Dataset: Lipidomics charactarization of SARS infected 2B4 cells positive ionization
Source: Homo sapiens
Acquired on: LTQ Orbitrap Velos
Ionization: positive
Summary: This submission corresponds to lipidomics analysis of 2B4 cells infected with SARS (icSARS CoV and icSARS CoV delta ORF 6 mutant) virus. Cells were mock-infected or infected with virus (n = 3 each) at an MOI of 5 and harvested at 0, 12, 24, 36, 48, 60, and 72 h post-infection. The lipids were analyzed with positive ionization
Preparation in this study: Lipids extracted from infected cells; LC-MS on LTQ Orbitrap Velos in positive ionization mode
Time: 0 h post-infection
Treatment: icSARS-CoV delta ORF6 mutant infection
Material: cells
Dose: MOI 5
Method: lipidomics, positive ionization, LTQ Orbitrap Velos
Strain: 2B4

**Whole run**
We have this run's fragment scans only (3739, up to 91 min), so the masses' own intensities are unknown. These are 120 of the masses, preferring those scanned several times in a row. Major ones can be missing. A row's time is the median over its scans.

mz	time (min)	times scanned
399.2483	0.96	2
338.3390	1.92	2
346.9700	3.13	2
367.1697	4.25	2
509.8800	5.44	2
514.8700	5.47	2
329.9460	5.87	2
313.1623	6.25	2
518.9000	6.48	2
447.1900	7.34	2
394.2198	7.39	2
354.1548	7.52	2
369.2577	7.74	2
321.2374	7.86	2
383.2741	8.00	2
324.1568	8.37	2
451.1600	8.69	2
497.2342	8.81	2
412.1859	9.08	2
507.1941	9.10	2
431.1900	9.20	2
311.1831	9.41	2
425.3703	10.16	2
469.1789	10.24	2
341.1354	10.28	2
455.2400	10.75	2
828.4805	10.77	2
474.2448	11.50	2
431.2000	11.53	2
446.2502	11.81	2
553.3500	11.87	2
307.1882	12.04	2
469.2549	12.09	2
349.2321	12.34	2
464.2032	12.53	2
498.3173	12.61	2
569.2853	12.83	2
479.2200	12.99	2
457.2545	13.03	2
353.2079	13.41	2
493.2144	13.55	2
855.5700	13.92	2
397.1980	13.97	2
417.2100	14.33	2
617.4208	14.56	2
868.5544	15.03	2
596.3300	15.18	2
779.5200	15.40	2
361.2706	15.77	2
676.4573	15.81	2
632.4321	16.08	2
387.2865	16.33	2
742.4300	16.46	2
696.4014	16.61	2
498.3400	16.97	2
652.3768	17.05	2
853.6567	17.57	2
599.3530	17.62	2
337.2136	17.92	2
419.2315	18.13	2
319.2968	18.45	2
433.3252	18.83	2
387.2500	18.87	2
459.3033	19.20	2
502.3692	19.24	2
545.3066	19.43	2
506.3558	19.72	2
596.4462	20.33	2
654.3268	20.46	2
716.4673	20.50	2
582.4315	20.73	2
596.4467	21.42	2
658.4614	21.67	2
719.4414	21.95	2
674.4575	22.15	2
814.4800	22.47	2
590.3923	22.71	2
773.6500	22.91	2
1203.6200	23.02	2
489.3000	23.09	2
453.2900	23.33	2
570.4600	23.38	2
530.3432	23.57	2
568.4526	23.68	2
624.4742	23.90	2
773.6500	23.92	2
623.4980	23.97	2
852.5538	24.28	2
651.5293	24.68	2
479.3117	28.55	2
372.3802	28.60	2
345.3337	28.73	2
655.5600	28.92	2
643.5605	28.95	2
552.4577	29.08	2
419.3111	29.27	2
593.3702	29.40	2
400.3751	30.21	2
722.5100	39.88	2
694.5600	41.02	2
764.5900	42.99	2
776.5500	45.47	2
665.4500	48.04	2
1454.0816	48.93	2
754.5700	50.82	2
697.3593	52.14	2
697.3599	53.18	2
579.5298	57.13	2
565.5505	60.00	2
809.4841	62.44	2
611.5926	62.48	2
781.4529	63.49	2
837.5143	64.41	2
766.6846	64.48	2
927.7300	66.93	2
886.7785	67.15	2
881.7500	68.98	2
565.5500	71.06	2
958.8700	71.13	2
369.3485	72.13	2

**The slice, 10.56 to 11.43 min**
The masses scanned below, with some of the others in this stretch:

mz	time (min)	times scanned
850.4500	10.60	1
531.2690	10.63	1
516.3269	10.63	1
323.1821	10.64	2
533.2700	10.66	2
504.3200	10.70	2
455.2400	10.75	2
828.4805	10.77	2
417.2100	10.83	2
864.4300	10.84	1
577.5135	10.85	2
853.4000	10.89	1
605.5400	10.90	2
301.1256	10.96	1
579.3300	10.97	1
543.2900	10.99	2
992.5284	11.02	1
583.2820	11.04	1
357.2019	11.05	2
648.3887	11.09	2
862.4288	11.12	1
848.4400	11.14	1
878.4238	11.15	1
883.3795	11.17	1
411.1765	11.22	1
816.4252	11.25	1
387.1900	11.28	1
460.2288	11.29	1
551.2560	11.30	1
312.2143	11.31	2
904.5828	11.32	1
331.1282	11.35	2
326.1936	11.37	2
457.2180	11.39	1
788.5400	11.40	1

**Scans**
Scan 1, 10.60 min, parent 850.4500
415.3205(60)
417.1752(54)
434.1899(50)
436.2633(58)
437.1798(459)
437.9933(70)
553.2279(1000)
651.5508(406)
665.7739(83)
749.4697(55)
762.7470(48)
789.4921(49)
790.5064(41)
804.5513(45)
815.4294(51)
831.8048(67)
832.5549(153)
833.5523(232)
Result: [M+Na]+ of C42H69NO15; best candidate, uncertain: josamycin, COC1C(OC(C)=O)CC(=O)OC(C)CC=CC=CC(O)C(C)CC(CC=O)C1OC1OC(C)C(OC2CC(C)(O)C(OC(=O)CC(C)C)C(C)O2)C(N(C)C)C1O.
Candidates for C42H69NO15 [M+Na]+, with the chance of each:
josamycin, COC1C(OC(C)=O)CC(=O)OC(C)CC=CC=CC(O)C(C)CC(CC=O)C1OC1OC(C)C(OC2CC(C)(O)C(OC(=O)CC(C)C)C(C)O2)C(N(C)C)C1O: 0.56
other: 0.44
Peaks:
436.2633 C22H39NNaO6+
437.1798 C25H27NO6+•

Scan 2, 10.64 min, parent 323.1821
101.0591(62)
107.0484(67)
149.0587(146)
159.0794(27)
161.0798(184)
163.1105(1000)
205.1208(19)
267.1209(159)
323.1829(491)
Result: Tentative composition C18H27O5+.
Candidates for C18H26O5 [M+H]+, with the chance of each:
CC(C)(C)c1cc(CCC(=O)OCC2(CO)COC2)ccc1O (in silico): 0.14
other: 0.86
Peaks:
101.0591 C5H9O2+
107.0484 C7H7O+
149.0587 C9H9O2+
161.0798 C7H13O4+
163.1105 C11H15O+
267.1209 C14H19O5+ (loss of C4H8)
323.1829 C18H27O5+ precursor

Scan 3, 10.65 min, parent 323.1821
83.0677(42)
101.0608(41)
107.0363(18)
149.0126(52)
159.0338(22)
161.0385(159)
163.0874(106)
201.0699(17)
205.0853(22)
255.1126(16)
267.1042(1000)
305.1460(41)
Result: Tentative composition C18H27O5+. A better scan would help confirm this. Some main peaks are unassigned, so the spectrum may be mixed.

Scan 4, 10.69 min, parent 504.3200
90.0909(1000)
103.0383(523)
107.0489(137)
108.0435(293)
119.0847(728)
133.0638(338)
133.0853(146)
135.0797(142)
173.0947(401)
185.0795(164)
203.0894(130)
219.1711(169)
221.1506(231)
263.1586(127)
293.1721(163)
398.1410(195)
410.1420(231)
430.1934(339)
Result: Low-mass fragments fit 135.0797 C9H11O+, 133.0853 C6H13O3+, 119.0847 C9H11+, 108.0435 C6H6NO+, 107.0489 C7H7O+, 103.0383 C4H7O3+, 90.0909 C4H12NO+.

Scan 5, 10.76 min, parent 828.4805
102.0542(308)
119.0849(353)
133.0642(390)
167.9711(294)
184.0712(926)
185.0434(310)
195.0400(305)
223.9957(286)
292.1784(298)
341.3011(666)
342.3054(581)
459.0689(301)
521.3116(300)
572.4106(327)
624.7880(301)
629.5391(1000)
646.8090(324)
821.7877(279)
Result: Low-mass fragments fit 119.0849 C9H11+, 102.0542 C4H8NO2+.

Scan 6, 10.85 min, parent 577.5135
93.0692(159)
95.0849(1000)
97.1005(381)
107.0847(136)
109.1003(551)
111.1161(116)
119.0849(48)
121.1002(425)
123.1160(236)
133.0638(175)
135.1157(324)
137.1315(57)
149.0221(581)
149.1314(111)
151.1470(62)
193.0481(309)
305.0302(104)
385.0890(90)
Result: Ion C37H69O4+, likely [M+H-H2O]+ of C37H70O5; structure open. Likely class: Glycerolipids.
Peaks:
93.0692 C7H9+
95.0849 C7H11+
97.1005 C7H13+
107.0847 C8H11+
109.1003 C8H13+
111.1161 C8H15+
119.0849 C9H11+
121.1002 C9H13+
123.1160 C9H15+
133.0638 C9H9O+
135.1157 C10H15+
137.1315 C10H17+
149.1314 C11H17+
151.1470 C11H19+

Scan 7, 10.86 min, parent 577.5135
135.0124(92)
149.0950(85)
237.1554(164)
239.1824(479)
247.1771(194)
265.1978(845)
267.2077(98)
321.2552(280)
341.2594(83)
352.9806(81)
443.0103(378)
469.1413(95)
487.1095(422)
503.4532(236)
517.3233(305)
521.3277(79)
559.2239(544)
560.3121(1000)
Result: The ion is C37H69O4+. A better scan would help confirm this.

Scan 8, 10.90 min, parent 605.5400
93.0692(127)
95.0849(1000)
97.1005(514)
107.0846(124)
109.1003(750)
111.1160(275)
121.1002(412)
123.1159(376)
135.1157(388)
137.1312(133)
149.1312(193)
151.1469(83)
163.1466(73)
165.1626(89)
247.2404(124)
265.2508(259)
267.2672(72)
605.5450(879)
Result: Low-mass fragments fit 165.1626 C12H21+, 163.1466 C12H19+, 151.1469 C11H19+, 149.1312 C11H17+, 137.1312 C10H17+, 135.1157 C10H15+, 123.1159 C9H15+, 121.1002 C9H13+, 111.1160 C8H15+, 109.1003 C8H13+, 107.0846 C8H11+, 97.1005 C7H13+, 95.0849 C7H11+, 93.0692 C7H9+. Ranked ion formulas (unconfirmed): C34H73N2O6+ 0.18.

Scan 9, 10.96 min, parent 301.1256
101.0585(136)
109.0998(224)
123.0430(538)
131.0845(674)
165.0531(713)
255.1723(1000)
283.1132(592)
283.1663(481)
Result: Low-mass fragments fit 131.0845 C10H11+, 123.0430 C7H7O2+, 109.0998 C8H13+.

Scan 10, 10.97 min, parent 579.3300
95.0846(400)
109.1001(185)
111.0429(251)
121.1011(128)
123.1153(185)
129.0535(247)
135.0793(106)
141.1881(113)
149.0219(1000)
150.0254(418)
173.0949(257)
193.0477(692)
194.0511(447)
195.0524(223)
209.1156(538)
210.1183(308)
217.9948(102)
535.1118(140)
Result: Low-mass fragments fit 135.0793 C9H11O+, 129.0535 C6H9O3+, 123.1153 C9H15+, 111.0429 C6H7O2+, 109.1001 C8H13+, 95.0846 C7H11+.

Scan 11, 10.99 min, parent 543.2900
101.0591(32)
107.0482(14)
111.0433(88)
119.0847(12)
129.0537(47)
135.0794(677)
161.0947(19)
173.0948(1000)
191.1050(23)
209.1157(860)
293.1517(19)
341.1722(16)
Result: Tentative composition C31H43O8+.
Peaks:
111.0433 C6H7O2+
129.0537 C6H9O3+
135.0794 C9H11O+
173.0948 C12H13O+
209.1157 C12H17O3+

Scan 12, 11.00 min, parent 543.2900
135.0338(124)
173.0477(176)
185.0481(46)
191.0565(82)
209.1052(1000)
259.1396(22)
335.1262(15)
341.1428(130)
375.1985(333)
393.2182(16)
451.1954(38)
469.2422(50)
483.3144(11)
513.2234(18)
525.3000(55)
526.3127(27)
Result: Tentative composition C31H43O8+. A better scan would help confirm this. Some main peaks are unassigned, so the spectrum may be mixed.

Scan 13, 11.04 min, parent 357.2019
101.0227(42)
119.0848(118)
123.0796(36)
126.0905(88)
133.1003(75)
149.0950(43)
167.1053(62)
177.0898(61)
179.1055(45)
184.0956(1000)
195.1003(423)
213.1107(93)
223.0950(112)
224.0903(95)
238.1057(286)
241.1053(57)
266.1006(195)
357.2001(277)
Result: Low-mass fragments fit 133.1003 C10H13+, 126.0905 C7H12NO+, 119.0848 C9H11+.

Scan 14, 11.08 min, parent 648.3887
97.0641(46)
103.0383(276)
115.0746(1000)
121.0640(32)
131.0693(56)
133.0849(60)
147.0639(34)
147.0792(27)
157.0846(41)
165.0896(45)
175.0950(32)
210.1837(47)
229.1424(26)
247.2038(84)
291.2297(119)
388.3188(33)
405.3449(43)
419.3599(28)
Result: Low-mass fragments fit 133.0849 C6H13O3+, 131.0693 C6H11O3+, 115.0746 C6H11O2+, 103.0383 C4H7O3+. Ranked ion formulas (unconfirmed): C32H58NO12+ 0.28.

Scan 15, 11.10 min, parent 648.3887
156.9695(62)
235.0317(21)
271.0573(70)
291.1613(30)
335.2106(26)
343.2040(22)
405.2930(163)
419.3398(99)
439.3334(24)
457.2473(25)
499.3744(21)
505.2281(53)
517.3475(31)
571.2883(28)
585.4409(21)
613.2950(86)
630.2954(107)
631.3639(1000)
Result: Neutral losses: NH3 to 631.3639.

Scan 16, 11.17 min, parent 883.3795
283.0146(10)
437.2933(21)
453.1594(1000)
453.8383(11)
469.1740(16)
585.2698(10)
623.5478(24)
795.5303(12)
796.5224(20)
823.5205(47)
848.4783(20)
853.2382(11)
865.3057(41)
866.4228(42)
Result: Tentative composition C48H49F2N10O5+. A better scan would help confirm this.
Candidates for C48H48F2N10O5 [M+H]+, with the chance of each:
Orforglipron, Cc1cc(-n2nc3c(c2-n2ccn(-c4ccc5c(cnn5C)c4F)c2=O)C(C)N(C(=O)c2cc4cc(C5CCOC(C)(C)C5)ccc4n2C2(c4noc(=O)[nH]4)CC2C)CC3)cc(C)c1F: 0.14
other: 0.86

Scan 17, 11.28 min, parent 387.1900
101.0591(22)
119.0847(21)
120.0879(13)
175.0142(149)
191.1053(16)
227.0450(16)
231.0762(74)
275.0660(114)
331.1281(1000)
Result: Neutral losses: C4H8 to 331.1281. Ranked ion formulas (unconfirmed): C19H32O6P+ 0.58; C24H28NaO3+ 0.08. Assuming C19H32O6P+: assigned ions: 331.1281 C15H24O6P+, 275.0660 C11H16O6P+, 231.0762 C10H16O4P+, 175.0142 C6H8O4P+.

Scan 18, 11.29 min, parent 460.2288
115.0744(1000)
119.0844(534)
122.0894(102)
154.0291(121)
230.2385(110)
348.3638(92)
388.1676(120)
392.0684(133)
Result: Tentative composition C25H34NO7+.
Peaks:
115.0744 C6H11O2+
119.0844 C9H11+

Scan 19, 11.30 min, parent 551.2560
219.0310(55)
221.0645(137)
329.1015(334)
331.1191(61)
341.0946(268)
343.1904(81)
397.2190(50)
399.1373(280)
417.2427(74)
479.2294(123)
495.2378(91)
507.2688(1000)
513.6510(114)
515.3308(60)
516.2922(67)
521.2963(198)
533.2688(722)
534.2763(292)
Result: Tentative composition C30H40NaO8+. A better scan would help confirm this.

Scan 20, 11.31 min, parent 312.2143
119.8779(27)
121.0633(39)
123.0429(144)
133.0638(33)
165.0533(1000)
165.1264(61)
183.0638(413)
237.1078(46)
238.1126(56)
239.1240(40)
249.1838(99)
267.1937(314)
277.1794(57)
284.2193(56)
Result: Ion C17H30NO4+, likely [M+NH4]+ of C17H26O4; structure open.
Peaks:
123.0429 C7H7O2+
165.0533 C9H9O3+
165.1264 C11H17O+
183.0638 C9H11O4+
249.1838 C16H25O2+ (loss of CH5NO2)
267.1937 C16H27O3+ (loss of CH3NO)
284.2193 C16H30NO3+ (loss of CO)

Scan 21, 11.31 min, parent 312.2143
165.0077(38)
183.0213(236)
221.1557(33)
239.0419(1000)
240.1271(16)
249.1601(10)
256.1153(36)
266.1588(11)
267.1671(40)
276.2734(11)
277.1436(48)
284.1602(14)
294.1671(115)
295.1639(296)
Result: The ion is C17H30NO4+. A better scan would help confirm this. Some main peaks are unassigned, so the spectrum may be mixed.

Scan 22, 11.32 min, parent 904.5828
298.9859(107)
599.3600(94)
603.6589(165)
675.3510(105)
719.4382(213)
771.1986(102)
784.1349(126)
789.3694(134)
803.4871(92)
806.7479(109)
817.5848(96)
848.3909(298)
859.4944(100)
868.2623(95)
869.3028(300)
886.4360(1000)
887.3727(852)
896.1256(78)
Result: Tentative composition C47H87NO13P+. Some main peaks are unassigned, so the spectrum may be mixed.

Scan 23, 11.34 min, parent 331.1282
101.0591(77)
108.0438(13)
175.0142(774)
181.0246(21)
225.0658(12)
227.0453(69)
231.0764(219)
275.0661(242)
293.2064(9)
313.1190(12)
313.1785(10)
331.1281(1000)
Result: Tentative composition C15H24O6P+.
Candidates for C15H23O6P [M+H]+, with the chance of each:
CCCCOP(=O)(OCC1(CO)COC1)Oc1ccccc1 (in silico): 0.15
other: 0.85
Peaks:
101.0591 C5H9O2+
175.0142 C6H8O4P+
227.0453 C10H12O4P+
231.0764 C10H16O4P+
275.0661 C11H16O6P+ (loss of C4H8)
331.1281 C15H24O6P+ precursor

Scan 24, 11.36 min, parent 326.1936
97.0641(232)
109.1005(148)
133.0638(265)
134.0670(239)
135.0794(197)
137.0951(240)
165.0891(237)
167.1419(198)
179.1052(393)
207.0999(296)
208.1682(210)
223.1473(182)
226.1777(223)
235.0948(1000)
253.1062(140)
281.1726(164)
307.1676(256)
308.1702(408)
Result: The ion is C17H28NO5+. A better scan would help confirm this.
Peaks:
97.0641 C6H9O+
109.1005 C8H13+
133.0638 C9H9O+
135.0794 C9H11O+
137.0951 C9H13O+
165.0891 C10H13O2+
167.1419 C11H19O+
179.1052 C11H15O2+
207.0999 C12H15O3+
208.1682 C13H22NO+
226.1777 C13H24NO2+
253.1062 C13H17O5+ (loss of C4H11N)
281.1726 C16H25O4+ (loss of CH3NO)

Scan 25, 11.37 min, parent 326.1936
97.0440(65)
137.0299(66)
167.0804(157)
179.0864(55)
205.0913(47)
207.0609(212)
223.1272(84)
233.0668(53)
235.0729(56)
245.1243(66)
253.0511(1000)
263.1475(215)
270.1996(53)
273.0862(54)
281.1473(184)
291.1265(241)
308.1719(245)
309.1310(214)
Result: The ion is C17H28NO5+. A better scan would help confirm this. Some main peaks are unassigned, so the spectrum may be mixed.

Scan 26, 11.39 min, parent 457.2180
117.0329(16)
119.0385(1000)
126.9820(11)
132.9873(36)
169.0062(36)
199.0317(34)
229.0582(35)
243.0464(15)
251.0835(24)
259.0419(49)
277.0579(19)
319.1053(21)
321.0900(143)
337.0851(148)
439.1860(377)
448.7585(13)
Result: Tentative composition C26H33O7+. This ion alone may not settle the call. Some main peaks are unassigned, so the spectrum may be mixed.

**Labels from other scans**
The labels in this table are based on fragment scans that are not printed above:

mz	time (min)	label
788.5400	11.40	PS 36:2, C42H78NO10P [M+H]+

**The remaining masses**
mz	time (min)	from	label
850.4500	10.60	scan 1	tentatively josamycin, C42H69NO15 [M+Na]+
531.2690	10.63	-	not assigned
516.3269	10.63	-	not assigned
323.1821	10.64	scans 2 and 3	tentatively C18H27O5+
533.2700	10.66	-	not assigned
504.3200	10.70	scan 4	not assigned
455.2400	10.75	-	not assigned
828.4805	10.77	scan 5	not assigned
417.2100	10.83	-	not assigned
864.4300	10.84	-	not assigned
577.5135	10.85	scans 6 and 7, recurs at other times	probably C37H70O5 [M+H-H2O]+ (perhaps background, or a peak's tail)
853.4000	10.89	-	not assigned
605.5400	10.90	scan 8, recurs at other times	not assigned (perhaps background, or a peak's tail)
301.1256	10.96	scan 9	not assigned
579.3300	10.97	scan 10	not assigned
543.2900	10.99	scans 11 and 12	tentatively C31H43O8+
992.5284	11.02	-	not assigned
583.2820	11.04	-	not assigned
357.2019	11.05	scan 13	not assigned
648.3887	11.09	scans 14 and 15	not assigned
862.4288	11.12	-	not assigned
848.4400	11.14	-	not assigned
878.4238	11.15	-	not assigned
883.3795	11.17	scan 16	tentatively C48H49F2N10O5+
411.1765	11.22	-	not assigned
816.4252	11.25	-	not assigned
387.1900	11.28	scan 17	not assigned
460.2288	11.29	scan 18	tentatively C25H34NO7+
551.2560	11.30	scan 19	tentatively C30H40NaO8+
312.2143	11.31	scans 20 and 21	probably C17H26O4 [M+NH4]+
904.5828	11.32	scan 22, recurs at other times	tentatively C47H87NO13P+ (the spectrum may be mixed) (perhaps background, or a peak's tail)
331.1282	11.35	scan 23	tentatively C15H24O6P+
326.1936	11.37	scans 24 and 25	probably C17H28NO5+
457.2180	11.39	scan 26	tentatively C26H33O7+ (the spectrum may be mixed)